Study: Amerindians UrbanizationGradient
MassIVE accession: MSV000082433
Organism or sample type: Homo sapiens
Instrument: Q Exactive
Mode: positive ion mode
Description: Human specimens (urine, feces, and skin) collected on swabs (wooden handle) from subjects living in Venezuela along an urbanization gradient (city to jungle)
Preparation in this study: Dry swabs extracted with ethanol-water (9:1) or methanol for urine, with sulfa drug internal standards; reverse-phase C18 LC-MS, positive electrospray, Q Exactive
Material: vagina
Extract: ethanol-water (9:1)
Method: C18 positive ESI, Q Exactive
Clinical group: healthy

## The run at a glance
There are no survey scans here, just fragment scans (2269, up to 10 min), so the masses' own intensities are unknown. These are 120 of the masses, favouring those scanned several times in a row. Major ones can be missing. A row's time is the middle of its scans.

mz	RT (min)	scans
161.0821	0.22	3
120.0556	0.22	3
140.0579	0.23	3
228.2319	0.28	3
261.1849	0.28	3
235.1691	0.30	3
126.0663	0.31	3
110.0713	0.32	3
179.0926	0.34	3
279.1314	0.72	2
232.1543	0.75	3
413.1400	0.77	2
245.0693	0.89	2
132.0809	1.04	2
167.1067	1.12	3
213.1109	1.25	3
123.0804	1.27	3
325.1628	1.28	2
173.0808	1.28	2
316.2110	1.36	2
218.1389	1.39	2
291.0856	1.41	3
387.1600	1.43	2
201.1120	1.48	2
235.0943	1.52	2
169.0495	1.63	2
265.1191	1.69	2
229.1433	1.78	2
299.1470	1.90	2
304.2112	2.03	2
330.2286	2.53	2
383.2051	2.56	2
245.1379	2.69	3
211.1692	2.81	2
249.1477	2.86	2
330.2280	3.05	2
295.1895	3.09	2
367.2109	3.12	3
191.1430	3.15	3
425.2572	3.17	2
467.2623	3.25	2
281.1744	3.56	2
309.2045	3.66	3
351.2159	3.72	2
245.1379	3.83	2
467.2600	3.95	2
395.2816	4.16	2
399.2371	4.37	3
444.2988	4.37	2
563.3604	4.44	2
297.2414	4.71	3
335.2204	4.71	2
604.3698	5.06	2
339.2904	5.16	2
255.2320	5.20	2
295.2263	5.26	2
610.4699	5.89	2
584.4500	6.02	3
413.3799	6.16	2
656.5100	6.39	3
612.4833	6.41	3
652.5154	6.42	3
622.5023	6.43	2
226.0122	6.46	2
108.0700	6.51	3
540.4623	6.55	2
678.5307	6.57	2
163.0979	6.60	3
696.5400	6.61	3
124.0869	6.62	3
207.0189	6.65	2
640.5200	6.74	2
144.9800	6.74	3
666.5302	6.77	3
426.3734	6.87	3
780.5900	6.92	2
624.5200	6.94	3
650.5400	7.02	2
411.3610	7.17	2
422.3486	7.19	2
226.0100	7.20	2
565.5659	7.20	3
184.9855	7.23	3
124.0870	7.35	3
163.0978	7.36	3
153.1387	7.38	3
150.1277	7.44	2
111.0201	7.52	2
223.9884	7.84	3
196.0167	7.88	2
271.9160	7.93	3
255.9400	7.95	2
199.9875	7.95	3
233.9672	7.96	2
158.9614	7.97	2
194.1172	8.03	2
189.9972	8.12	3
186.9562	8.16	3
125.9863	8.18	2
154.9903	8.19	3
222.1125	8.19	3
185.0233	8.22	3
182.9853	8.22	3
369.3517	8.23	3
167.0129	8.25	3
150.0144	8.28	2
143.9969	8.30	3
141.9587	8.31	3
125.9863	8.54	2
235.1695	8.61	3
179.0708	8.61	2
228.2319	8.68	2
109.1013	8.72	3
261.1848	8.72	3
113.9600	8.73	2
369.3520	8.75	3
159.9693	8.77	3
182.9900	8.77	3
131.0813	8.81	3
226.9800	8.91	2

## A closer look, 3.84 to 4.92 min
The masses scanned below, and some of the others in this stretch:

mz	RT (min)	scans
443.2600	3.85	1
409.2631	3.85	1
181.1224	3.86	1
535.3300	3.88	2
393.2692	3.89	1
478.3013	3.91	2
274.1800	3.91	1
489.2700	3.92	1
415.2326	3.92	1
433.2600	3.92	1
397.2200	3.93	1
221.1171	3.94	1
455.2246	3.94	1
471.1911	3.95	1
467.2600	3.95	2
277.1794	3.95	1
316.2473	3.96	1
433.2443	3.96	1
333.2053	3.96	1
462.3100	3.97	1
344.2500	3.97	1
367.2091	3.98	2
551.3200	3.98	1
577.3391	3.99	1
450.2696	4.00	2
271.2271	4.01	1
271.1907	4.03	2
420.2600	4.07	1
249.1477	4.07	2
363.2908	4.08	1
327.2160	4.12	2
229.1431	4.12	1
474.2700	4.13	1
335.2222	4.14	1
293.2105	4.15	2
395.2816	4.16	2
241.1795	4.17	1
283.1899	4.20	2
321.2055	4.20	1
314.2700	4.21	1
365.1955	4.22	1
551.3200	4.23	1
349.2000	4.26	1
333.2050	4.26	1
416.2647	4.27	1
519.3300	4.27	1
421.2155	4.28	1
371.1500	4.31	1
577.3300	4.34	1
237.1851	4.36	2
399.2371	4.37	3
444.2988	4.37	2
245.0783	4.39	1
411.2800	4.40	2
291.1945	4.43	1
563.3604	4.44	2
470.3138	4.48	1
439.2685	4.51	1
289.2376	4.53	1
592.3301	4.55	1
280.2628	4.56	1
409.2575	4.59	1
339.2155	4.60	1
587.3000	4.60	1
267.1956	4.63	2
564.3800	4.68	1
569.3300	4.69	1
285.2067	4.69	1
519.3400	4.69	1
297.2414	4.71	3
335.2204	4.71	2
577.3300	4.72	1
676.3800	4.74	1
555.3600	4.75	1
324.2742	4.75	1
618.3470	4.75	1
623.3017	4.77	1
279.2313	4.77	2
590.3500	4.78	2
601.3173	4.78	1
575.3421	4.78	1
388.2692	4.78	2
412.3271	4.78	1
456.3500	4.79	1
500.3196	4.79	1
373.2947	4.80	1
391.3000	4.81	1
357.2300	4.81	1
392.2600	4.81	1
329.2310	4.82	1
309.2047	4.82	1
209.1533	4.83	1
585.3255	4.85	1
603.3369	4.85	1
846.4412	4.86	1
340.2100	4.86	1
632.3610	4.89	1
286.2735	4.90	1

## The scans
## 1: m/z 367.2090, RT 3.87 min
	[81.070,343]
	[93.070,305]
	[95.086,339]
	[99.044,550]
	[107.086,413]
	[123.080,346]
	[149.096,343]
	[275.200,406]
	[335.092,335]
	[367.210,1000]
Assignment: C20H31O6+; most likely C20H30O6 as [M+H]+. No structure assigned.
Peaks:
- m/z 367.210 C20H31O6+ precursor
- m/z 275.200 C18H27O2+ (C2H4O4 lost)
- m/z 149.096 C10H13O+
- m/z 107.086 C8H11+
- m/z 99.044 C5H7O2+
- m/z 95.086 C7H11+
- m/z 93.070 C7H9+
- m/z 81.070 C6H9+

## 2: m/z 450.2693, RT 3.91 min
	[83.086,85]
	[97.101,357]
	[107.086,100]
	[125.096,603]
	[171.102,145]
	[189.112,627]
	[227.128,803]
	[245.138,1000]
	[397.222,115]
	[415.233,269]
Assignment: Tentative composition C21H40NO9+.
Peaks:
- m/z 415.233 C21H35O8+ (H2O + NH3 lost)
- m/z 397.222 C21H33O7+ (2 H2O + NH3 lost)
- m/z 245.138 C12H21O5+
- m/z 227.128 C12H19O4+
- m/z 189.112 C9H17O4+
- m/z 171.102 C9H15O3+
- m/z 107.086 C8H11+
- m/z 97.101 C7H13+
- m/z 83.086 C6H11+

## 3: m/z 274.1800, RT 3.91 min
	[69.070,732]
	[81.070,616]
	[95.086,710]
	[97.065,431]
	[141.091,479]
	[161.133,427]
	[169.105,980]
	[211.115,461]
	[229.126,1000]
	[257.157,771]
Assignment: Composition C17H24NO2+; not identified further. This scan alone may not settle the call.
Peaks:
- m/z 161.133 C12H17+
- m/z 141.091 C8H13O2+
- m/z 97.065 C6H9O+
- m/z 95.086 C7H11+
- m/z 81.070 C6H9+
- m/z 69.070 C5H9+

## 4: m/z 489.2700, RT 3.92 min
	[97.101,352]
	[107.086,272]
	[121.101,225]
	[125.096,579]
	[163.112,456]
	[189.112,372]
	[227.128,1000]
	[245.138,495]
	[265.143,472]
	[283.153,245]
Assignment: Composition C24H41O10+; not identified further.
Peaks:
- m/z 283.153 C15H23O5+
- m/z 265.143 C15H21O4+
- m/z 245.138 C12H21O5+
- m/z 227.128 C12H19O4+
- m/z 189.112 C9H17O4+
- m/z 163.112 C11H15O+
- m/z 107.086 C8H11+
- m/z 97.101 C7H13+

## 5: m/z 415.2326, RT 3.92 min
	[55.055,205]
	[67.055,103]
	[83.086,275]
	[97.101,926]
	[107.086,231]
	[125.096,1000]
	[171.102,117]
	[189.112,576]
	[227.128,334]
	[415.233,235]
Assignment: Composition C21H35O8+; not identified further.
Peaks:
- m/z 415.233 C21H35O8+ precursor
- m/z 227.128 C12H19O4+
- m/z 189.112 C9H17O4+
- m/z 171.102 C9H15O3+
- m/z 107.086 C8H11+
- m/z 97.101 C7H13+
- m/z 83.086 C6H11+
- m/z 67.055 C5H7+
- m/z 55.055 C4H7+

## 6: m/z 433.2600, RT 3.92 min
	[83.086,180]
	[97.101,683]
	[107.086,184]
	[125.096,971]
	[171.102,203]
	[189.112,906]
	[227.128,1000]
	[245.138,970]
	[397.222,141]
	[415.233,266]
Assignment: Small ions: 107.086 C8H11+, 97.101 C7H13+, 83.086 C6H11+. Tentative formulas, best first: C25H37O6+ 0.30.

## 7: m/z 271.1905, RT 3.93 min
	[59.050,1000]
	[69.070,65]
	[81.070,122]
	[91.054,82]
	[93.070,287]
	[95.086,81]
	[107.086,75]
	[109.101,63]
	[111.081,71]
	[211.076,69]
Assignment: C15H27O4+; most likely C15H26O4 as [M+H]+. No structure assigned.
Peaks:
- m/z 111.081 C7H11O+
- m/z 109.101 C8H13+
- m/z 107.086 C8H11+
- m/z 95.086 C7H11+
- m/z 93.070 C7H9+
- m/z 91.054 C7H7+
- m/z 81.070 C6H9+
- m/z 69.070 C5H9+
- m/z 59.050 C3H7O+

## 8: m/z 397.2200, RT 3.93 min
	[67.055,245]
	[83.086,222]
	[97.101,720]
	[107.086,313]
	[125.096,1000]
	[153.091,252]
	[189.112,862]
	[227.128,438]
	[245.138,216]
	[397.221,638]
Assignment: Tentative composition C19H34NaO7+. This ion alone may not settle the call.
Peaks:
- m/z 397.221 C19H34NaO7+ precursor
- m/z 245.138 C12H21O5+
- m/z 227.128 C12H19O4+
- m/z 189.112 C9H17O4+
- m/z 153.091 C9H13O2+
- m/z 107.086 C8H11+
- m/z 97.101 C7H13+
- m/z 83.086 C6H11+
- m/z 67.055 C5H7+

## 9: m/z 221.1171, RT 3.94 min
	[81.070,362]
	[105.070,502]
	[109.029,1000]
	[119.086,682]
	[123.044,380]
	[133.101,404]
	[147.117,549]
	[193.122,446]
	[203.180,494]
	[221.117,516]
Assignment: Composition C13H17O3+; not identified further.
Peaks:
- m/z 221.117 C13H17O3+ precursor
- m/z 193.122 C12H17O2+ (CO lost)
- m/z 147.117 C11H15+ (C2H2O3 lost)
- m/z 123.044 C7H7O2+ (C6H10O lost)
- m/z 119.086 C9H11+
- m/z 109.029 C6H5O2+
- m/z 105.070 C8H9+
- m/z 81.070 C6H9+
Chance of each structure for C13H18O4 [M+H-H2O]+:
- 8-(5-formylfuran-2-yl)octanoic acid, O=Cc1ccc(CCCCCCCC(=O)O)o1, p=37%
- none of these, p=63%

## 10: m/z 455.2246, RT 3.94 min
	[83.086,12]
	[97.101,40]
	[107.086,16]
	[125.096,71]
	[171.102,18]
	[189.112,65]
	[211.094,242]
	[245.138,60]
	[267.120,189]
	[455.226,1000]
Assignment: Tentative composition C21H36NaO9+.
Peaks:
- m/z 455.226 C21H36NaO9+ precursor
- m/z 267.120 C12H20NaO5+
- m/z 245.138 C12H21O5+
- m/z 211.094 C9H16NaO4+
- m/z 189.112 C9H17O4+
- m/z 171.102 C9H15O3+
- m/z 107.086 C8H11+
- m/z 97.101 C7H13+
- m/z 83.086 C6H11+

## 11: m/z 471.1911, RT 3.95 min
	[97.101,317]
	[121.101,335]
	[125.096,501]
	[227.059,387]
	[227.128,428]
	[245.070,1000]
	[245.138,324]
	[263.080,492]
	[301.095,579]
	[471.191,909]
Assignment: Small ions: 97.101 C7H13+. Tentative formulas, best first: C28H27N2O5+ 0.17.

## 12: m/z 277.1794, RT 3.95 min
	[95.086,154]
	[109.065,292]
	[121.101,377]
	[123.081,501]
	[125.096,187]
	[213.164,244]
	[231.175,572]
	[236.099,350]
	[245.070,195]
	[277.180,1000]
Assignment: Composition C17H25O3+; not identified further.
Peaks:
- m/z 277.180 C17H25O3+ precursor
- m/z 231.175 C16H23O+ (CH2O2 lost)
- m/z 213.164 C16H21+ (CH2O2 + H2O lost)
- m/z 109.065 C7H9O+
- m/z 95.086 C7H11+

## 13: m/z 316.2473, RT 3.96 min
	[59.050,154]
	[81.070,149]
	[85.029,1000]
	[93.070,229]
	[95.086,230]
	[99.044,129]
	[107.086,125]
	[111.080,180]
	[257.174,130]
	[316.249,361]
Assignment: Level 3: CAR 10:0 | C17H33NO4 | [M+H]+.
Peaks:
- m/z 316.249 C17H34NO4+ precursor
- m/z 257.174 C14H25O4+ (C3H9N lost)
- m/z 111.080 C7H11O+
- m/z 107.086 C8H11+
- m/z 99.044 C5H7O2+
- m/z 95.086 C7H11+
- m/z 93.070 C7H9+
- m/z 85.029 C4H5O2+
- m/z 81.070 C6H9+
- m/z 59.050 C3H7O+

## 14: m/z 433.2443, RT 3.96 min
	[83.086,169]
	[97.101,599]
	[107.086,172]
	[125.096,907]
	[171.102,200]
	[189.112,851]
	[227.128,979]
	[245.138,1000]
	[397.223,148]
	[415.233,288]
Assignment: Tentative composition C21H37O9+.
Peaks:
- m/z 415.233 C21H35O8+ (H2O lost)
- m/z 397.223 C21H33O7+ (2 H2O lost)
- m/z 245.138 C12H21O5+
- m/z 227.128 C12H19O4+
- m/z 189.112 C9H17O4+
- m/z 171.102 C9H15O3+
- m/z 107.086 C8H11+
- m/z 97.101 C7H13+
- m/z 83.086 C6H11+

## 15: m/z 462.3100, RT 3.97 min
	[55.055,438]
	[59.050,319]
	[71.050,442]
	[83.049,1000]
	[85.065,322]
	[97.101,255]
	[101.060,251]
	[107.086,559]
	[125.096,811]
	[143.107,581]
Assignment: Small ions: 107.086 C8H11+, 97.101 C7H13+, 85.065 C5H9O+, 83.049 C5H7O+, 71.050 C4H7O+, 59.050 C3H7O+, 55.055 C4H7+.

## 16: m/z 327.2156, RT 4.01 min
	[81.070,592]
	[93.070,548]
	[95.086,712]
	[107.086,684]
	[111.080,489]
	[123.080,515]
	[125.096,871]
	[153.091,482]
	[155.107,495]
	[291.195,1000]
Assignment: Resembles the [M+H-H2O]+ spectrum of FA 18:3;O2 (m/z 293.2111); the precursor differs by +H2O2. Ion formula C18H31O5+. The scaffold is a hypothesis.
Peaks:
- m/z 155.107 C9H15O2+
- m/z 153.091 C9H13O2+
- m/z 111.080 C7H11O+
- m/z 107.086 C8H11+
- m/z 95.086 C7H11+
- m/z 93.070 C7H9+
- m/z 81.070 C6H9+

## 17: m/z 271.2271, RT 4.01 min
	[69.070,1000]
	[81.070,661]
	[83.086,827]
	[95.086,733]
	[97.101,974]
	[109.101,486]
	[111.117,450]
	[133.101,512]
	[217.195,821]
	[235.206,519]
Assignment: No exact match. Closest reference: 16-hydroxypalmitic acid, O=C(O)CCCCCCCCCCCCCCCO ([M+H]+ 273.2424), shifted by -2.0157 (-H2). Ion C16H31O3+, neutral C16H30O3. Probably two fewer hydrogens (one more ring or double bond); the site is not known. The link is tentative.
Peaks:
- m/z 235.206 C16H27O+ (2 H2O lost)
- m/z 217.195 C16H25+ (3 H2O lost)
- m/z 111.117 C8H15+
- m/z 109.101 C8H13+
- m/z 97.101 C7H13+
- m/z 95.086 C7H11+
- m/z 83.086 C6H11+
- m/z 81.070 C6H9+
- m/z 69.070 C5H9+

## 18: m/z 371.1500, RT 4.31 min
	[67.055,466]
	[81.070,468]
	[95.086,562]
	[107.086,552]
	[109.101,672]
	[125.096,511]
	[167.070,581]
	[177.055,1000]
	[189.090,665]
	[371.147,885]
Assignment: Tentative composition C21H23O6+.
Peaks:
- m/z 371.147 C21H23O6+ precursor
- m/z 189.090 C12H13O2+
- m/z 177.055 C10H9O3+
- m/z 167.070 C9H11O3+
- m/z 109.101 C8H13+
- m/z 107.086 C8H11+
- m/z 95.086 C7H11+
- m/z 81.070 C6H9+
- m/z 67.055 C5H7+

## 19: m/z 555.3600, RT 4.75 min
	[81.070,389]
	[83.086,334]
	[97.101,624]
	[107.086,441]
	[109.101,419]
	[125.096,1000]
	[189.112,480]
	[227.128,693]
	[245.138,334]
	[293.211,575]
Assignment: Small ions: 109.101 C8H13+, 107.086 C8H11+, 97.101 C7H13+, 83.086 C6H11+, 81.070 C6H9+.

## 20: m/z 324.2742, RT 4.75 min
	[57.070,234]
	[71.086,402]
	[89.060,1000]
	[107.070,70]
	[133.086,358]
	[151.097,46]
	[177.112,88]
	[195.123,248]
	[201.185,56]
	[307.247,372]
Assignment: Tentatively CCCCCCCCOCCOCCOCCOCCO (C16H34O5, [M+NH4]+). Likely class: Organooxygen compounds.
Peaks:
- m/z 307.247 C16H35O5+ (NH3 lost)
- m/z 195.123 C8H19O5+
- m/z 177.112 C8H17O4+
- m/z 151.097 C6H15O4+
- m/z 107.070 C4H11O3+
- m/z 89.060 C4H9O2+
- m/z 71.086 C5H11+
- m/z 57.070 C4H9+
Chance of each structure for C16H34O5 [M+NH4]+:
- CCCCCCCCOCCOCCOCCOCCO, p=65%
- none of these, p=35%

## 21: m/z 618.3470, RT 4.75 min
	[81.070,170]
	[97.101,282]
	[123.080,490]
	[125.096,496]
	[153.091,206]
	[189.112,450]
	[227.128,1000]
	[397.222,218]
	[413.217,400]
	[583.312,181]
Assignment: Tentative composition C30H52NO12+. This ion alone may not settle the call.
Peaks:
- m/z 583.312 C30H47O11+ (H2O + NH3 lost)
- m/z 413.217 C21H33O8+
- m/z 397.222 C21H33O7+
- m/z 227.128 C12H19O4+
- m/z 189.112 C9H17O4+
- m/z 153.091 C9H13O2+
- m/z 97.101 C7H13+
- m/z 81.070 C6H9+

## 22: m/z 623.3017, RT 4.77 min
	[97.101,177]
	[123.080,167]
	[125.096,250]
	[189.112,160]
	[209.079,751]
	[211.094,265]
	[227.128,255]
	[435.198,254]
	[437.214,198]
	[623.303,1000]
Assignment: Tentative composition C30H48NaO12+.
Peaks:
- m/z 623.303 C30H48NaO12+ precursor
- m/z 437.214 C21H34NaO8+
- m/z 435.198 C21H32NaO8+
- m/z 227.128 C12H19O4+
- m/z 211.094 C9H16NaO4+
- m/z 209.079 C9H14NaO4+
- m/z 189.112 C9H17O4+
- m/z 97.101 C7H13+

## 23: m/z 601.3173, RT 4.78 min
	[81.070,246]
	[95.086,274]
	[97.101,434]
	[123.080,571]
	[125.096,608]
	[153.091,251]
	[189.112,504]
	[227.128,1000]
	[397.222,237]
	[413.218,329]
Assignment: Tentative formulas, best first: C37H45O7+ 0.62; C28H50NaO12+ 0.30. Top candidate: [M+H]+ of C37H44O7. If C37H45O7+: fragment formulas: 397.222 C21H33O7+, 227.128 C12H19O4+, 189.112 C9H17O4+, 153.091 C9H13O2+, 97.101 C7H13+, 95.086 C7H11+, 81.070 C6H9+.

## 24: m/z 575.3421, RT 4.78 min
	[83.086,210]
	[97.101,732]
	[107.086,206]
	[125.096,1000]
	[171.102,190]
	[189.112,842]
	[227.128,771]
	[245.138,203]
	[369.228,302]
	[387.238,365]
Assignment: Tentative composition C29H51O11+.
Peaks:
- m/z 387.238 C20H35O7+
- m/z 369.228 C20H33O6+
- m/z 245.138 C12H21O5+
- m/z 227.128 C12H19O4+
- m/z 189.112 C9H17O4+
- m/z 171.102 C9H15O3+
- m/z 107.086 C8H11+
- m/z 97.101 C7H13+
- m/z 83.086 C6H11+

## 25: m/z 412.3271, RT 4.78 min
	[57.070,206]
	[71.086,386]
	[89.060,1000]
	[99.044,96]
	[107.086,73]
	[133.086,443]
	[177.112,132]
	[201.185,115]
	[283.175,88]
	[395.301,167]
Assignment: C20H46NO7+; most likely C20H42O7 as [M+NH4]+. No structure assigned. Likely class: Organooxygen compounds. This scan alone may not settle the call.
Peaks:
- m/z 395.301 C20H43O7+ (NH3 lost)
- m/z 283.175 C12H27O7+
- m/z 201.185 C12H25O2+
- m/z 177.112 C8H17O4+
- m/z 107.086 C8H11+
- m/z 99.044 C5H7O2+
- m/z 89.060 C4H9O2+
- m/z 71.086 C5H11+
- m/z 57.070 C4H9+
Chance of each structure for C20H42O7 [M+NH4]+:
- CCCCCCCCOCCOCCOCCOCCOCCOCCO, p=31%
- none of these, p=69%

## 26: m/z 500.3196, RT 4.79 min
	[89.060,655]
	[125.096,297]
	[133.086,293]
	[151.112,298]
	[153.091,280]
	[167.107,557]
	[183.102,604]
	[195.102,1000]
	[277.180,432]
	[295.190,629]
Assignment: Small ions: 89.060 C4H9O2+. Possible markers: 89.060 (polyethylene glycol unit). Tentative formulas, best first: C26H46NO8+ 0.24.

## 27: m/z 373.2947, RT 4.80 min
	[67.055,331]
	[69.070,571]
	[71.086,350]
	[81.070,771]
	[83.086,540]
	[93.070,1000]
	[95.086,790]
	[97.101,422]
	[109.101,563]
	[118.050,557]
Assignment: Tentatively the lipid MG 18:1;O (C21H40O5, [M+H]+).
Peaks:
- m/z 109.101 C8H13+
- m/z 97.101 C7H13+
- m/z 95.086 C7H11+
- m/z 93.070 C7H9+
- m/z 83.086 C6H11+
- m/z 81.070 C6H9+
- m/z 71.086 C5H11+
- m/z 69.070 C5H9+
- m/z 67.055 C5H7+

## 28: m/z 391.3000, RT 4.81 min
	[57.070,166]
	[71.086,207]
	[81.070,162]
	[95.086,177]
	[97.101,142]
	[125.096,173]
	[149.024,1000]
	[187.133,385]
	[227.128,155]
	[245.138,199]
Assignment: Small ions: 97.101 C7H13+, 95.086 C7H11+, 81.070 C6H9+, 71.086 C5H11+, 57.070 C4H9+.

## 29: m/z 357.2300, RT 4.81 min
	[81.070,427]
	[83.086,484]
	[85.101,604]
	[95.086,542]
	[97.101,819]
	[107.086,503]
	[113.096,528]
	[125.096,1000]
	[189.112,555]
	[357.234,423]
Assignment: Small ions: 107.086 C8H11+, 97.101 C7H13+, 95.086 C7H11+, 85.101 C6H13+, 83.086 C6H11+, 81.070 C6H9+.

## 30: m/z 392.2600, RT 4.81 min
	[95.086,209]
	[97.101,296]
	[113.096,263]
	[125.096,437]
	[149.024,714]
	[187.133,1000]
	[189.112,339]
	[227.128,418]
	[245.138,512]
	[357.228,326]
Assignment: Small ions: 97.101 C7H13+, 95.086 C7H11+.

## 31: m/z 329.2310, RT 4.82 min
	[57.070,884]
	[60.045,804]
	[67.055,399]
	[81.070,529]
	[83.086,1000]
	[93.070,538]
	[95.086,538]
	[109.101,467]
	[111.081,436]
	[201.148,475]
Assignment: C16H34NaO5+; most likely C16H34O5 as [M+Na]+. No structure assigned. This ion alone may not settle the call.
Peaks:
- m/z 201.148 C11H21O3+
- m/z 111.081 C7H11O+
- m/z 109.101 C8H13+
- m/z 95.086 C7H11+
- m/z 93.070 C7H9+
- m/z 83.086 C6H11+
- m/z 81.070 C6H9+
- m/z 67.055 C5H7+
- m/z 57.070 C4H9+

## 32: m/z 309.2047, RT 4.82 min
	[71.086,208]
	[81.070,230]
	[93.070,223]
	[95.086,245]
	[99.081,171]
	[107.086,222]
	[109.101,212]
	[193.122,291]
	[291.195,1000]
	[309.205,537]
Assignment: Tentatively the lipid FA 18:4;O2 (C18H28O4, [M+H]+).
Peaks:
- m/z 309.205 C18H29O4+ precursor
- m/z 291.195 C18H27O3+ (H2O lost)
- m/z 193.122 C12H17O2+
- m/z 109.101 C8H13+
- m/z 107.086 C8H11+
- m/z 99.081 C6H11O+
- m/z 95.086 C7H11+
- m/z 93.070 C7H9+
- m/z 81.070 C6H9+
- m/z 71.086 C5H11+

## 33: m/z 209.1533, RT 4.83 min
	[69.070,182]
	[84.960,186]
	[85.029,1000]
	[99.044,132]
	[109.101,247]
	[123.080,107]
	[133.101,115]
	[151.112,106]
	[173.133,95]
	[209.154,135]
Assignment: C13H21O2+; most likely C13H20O2 as [M+H]+. No structure assigned.
Peaks:
- m/z 209.154 C13H21O2+ precursor
- m/z 173.133 C13H17+ (2 H2O lost)
- m/z 151.112 C10H15O+ (C3H6O lost)
- m/z 109.101 C8H13+
- m/z 99.044 C5H7O2+
- m/z 85.029 C4H5O2+
- m/z 69.070 C5H9+

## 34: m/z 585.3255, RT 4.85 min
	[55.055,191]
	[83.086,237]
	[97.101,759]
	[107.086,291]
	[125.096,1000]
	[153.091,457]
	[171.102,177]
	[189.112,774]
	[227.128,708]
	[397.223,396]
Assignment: Tentative composition C30H49O11+.
Peaks:
- m/z 397.223 C21H33O7+
- m/z 227.128 C12H19O4+
- m/z 189.112 C9H17O4+
- m/z 171.102 C9H15O3+
- m/z 153.091 C9H13O2+
- m/z 107.086 C8H11+
- m/z 97.101 C7H13+
- m/z 83.086 C6H11+
- m/z 55.055 C4H7+

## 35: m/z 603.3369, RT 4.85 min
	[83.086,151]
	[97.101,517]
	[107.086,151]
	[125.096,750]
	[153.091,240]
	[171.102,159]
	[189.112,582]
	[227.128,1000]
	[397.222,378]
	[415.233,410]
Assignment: Tentative composition C30H51O12+.
Peaks:
- m/z 415.233 C21H35O8+
- m/z 397.222 C21H33O7+
- m/z 227.128 C12H19O4+
- m/z 189.112 C9H17O4+
- m/z 171.102 C9H15O3+
- m/z 153.091 C9H13O2+
- m/z 107.086 C8H11+
- m/z 97.101 C7H13+
- m/z 83.086 C6H11+

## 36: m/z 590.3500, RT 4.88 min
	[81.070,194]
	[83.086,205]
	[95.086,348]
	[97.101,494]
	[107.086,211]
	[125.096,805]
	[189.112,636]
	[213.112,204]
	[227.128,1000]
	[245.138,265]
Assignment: Small ions: 107.086 C8H11+, 97.101 C7H13+, 95.086 C7H11+, 83.086 C6H11+, 81.070 C6H9+. Tentative formulas, best first: C29H52NO11+ 0.14.

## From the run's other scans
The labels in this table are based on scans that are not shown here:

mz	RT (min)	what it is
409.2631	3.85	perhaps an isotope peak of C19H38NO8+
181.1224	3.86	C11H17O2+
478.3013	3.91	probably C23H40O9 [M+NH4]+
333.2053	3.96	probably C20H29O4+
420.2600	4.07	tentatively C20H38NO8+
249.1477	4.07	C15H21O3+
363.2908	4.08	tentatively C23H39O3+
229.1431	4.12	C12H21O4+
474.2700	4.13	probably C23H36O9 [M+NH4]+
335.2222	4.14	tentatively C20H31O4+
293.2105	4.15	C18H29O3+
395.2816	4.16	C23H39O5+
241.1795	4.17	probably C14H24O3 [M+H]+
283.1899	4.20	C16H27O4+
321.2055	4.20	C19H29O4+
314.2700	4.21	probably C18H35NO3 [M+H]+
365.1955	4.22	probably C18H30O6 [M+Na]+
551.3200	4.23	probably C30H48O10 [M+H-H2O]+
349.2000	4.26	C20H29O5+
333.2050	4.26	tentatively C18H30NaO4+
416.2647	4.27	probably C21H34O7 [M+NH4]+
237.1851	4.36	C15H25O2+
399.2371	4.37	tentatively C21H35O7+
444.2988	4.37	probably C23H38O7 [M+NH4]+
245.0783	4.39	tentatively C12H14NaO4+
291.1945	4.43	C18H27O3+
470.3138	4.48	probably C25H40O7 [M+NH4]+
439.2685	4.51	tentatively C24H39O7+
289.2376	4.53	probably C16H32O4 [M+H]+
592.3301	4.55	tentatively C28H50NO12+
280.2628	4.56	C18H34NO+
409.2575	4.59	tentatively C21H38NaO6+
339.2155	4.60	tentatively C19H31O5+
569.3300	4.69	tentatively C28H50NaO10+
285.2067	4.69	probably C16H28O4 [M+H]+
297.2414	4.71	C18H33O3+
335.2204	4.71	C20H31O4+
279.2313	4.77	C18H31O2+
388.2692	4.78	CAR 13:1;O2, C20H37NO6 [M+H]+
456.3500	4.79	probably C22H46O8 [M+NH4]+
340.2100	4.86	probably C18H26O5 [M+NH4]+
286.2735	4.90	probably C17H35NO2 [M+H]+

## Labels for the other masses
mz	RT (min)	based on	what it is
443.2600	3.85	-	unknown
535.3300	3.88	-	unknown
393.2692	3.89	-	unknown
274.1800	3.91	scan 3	probably C17H24NO2+
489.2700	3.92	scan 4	C24H41O10+
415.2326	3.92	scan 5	C21H35O8+
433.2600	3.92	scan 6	unknown
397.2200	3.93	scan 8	tentatively C19H34NaO7+
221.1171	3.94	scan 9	C13H17O3+
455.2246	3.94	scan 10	tentatively C21H36NaO9+
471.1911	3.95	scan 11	unknown
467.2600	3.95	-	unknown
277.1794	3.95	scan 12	C17H25O3+
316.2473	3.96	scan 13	CAR 10:0, C17H33NO4 [M+H]+
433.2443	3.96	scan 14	tentatively C21H37O9+
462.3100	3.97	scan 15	unknown
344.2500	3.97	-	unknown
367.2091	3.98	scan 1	probably C20H30O6 [M+H]+
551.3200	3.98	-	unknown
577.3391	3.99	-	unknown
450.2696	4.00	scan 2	tentatively C21H40NO9+
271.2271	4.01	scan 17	probably C16H30O3 [M+H]+
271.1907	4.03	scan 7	probably C15H26O4 [M+H]+
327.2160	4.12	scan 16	C18H31O5+
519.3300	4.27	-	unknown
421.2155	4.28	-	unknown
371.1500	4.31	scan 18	tentatively C21H23O6+
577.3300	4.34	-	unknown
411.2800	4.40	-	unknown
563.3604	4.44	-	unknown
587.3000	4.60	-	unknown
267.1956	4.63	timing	probably [M+H-H2O]+ of the molecule that gives 285.2067 (C16H28O4)
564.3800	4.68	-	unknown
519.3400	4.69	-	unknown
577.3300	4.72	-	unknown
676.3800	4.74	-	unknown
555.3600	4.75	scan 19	unknown
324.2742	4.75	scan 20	tentatively CCCCCCCCOCCOCCOCCOCCO, C16H34O5 [M+NH4]+, usually a lab contaminant
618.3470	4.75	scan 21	tentatively C30H52NO12+
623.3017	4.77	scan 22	tentatively C30H48NaO12+
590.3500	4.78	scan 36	unknown
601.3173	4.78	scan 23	unknown
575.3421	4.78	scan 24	tentatively C29H51O11+
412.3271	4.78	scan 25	probably C20H42O7 [M+NH4]+
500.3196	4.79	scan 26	unknown
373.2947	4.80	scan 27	tentatively MG 18:1;O, C21H40O5 [M+H]+
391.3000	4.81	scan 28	unknown
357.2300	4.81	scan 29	unknown
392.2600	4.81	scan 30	unknown
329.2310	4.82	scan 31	probably C16H34O5 [M+Na]+
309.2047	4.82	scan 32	tentatively FA 18:4;O2, C18H28O4 [M+H]+
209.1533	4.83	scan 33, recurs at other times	probably C13H20O2 [M+H]+ (perhaps background, or a peak's tail)
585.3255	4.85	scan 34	tentatively C30H49O11+
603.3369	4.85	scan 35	tentatively C30H51O12+
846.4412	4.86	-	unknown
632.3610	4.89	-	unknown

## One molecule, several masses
- At 4.69 min, 2 masses probably come from one molecule, C16H28O4: 285.2067 [M+H]+ and 267.1956 [M+H-H2O]+.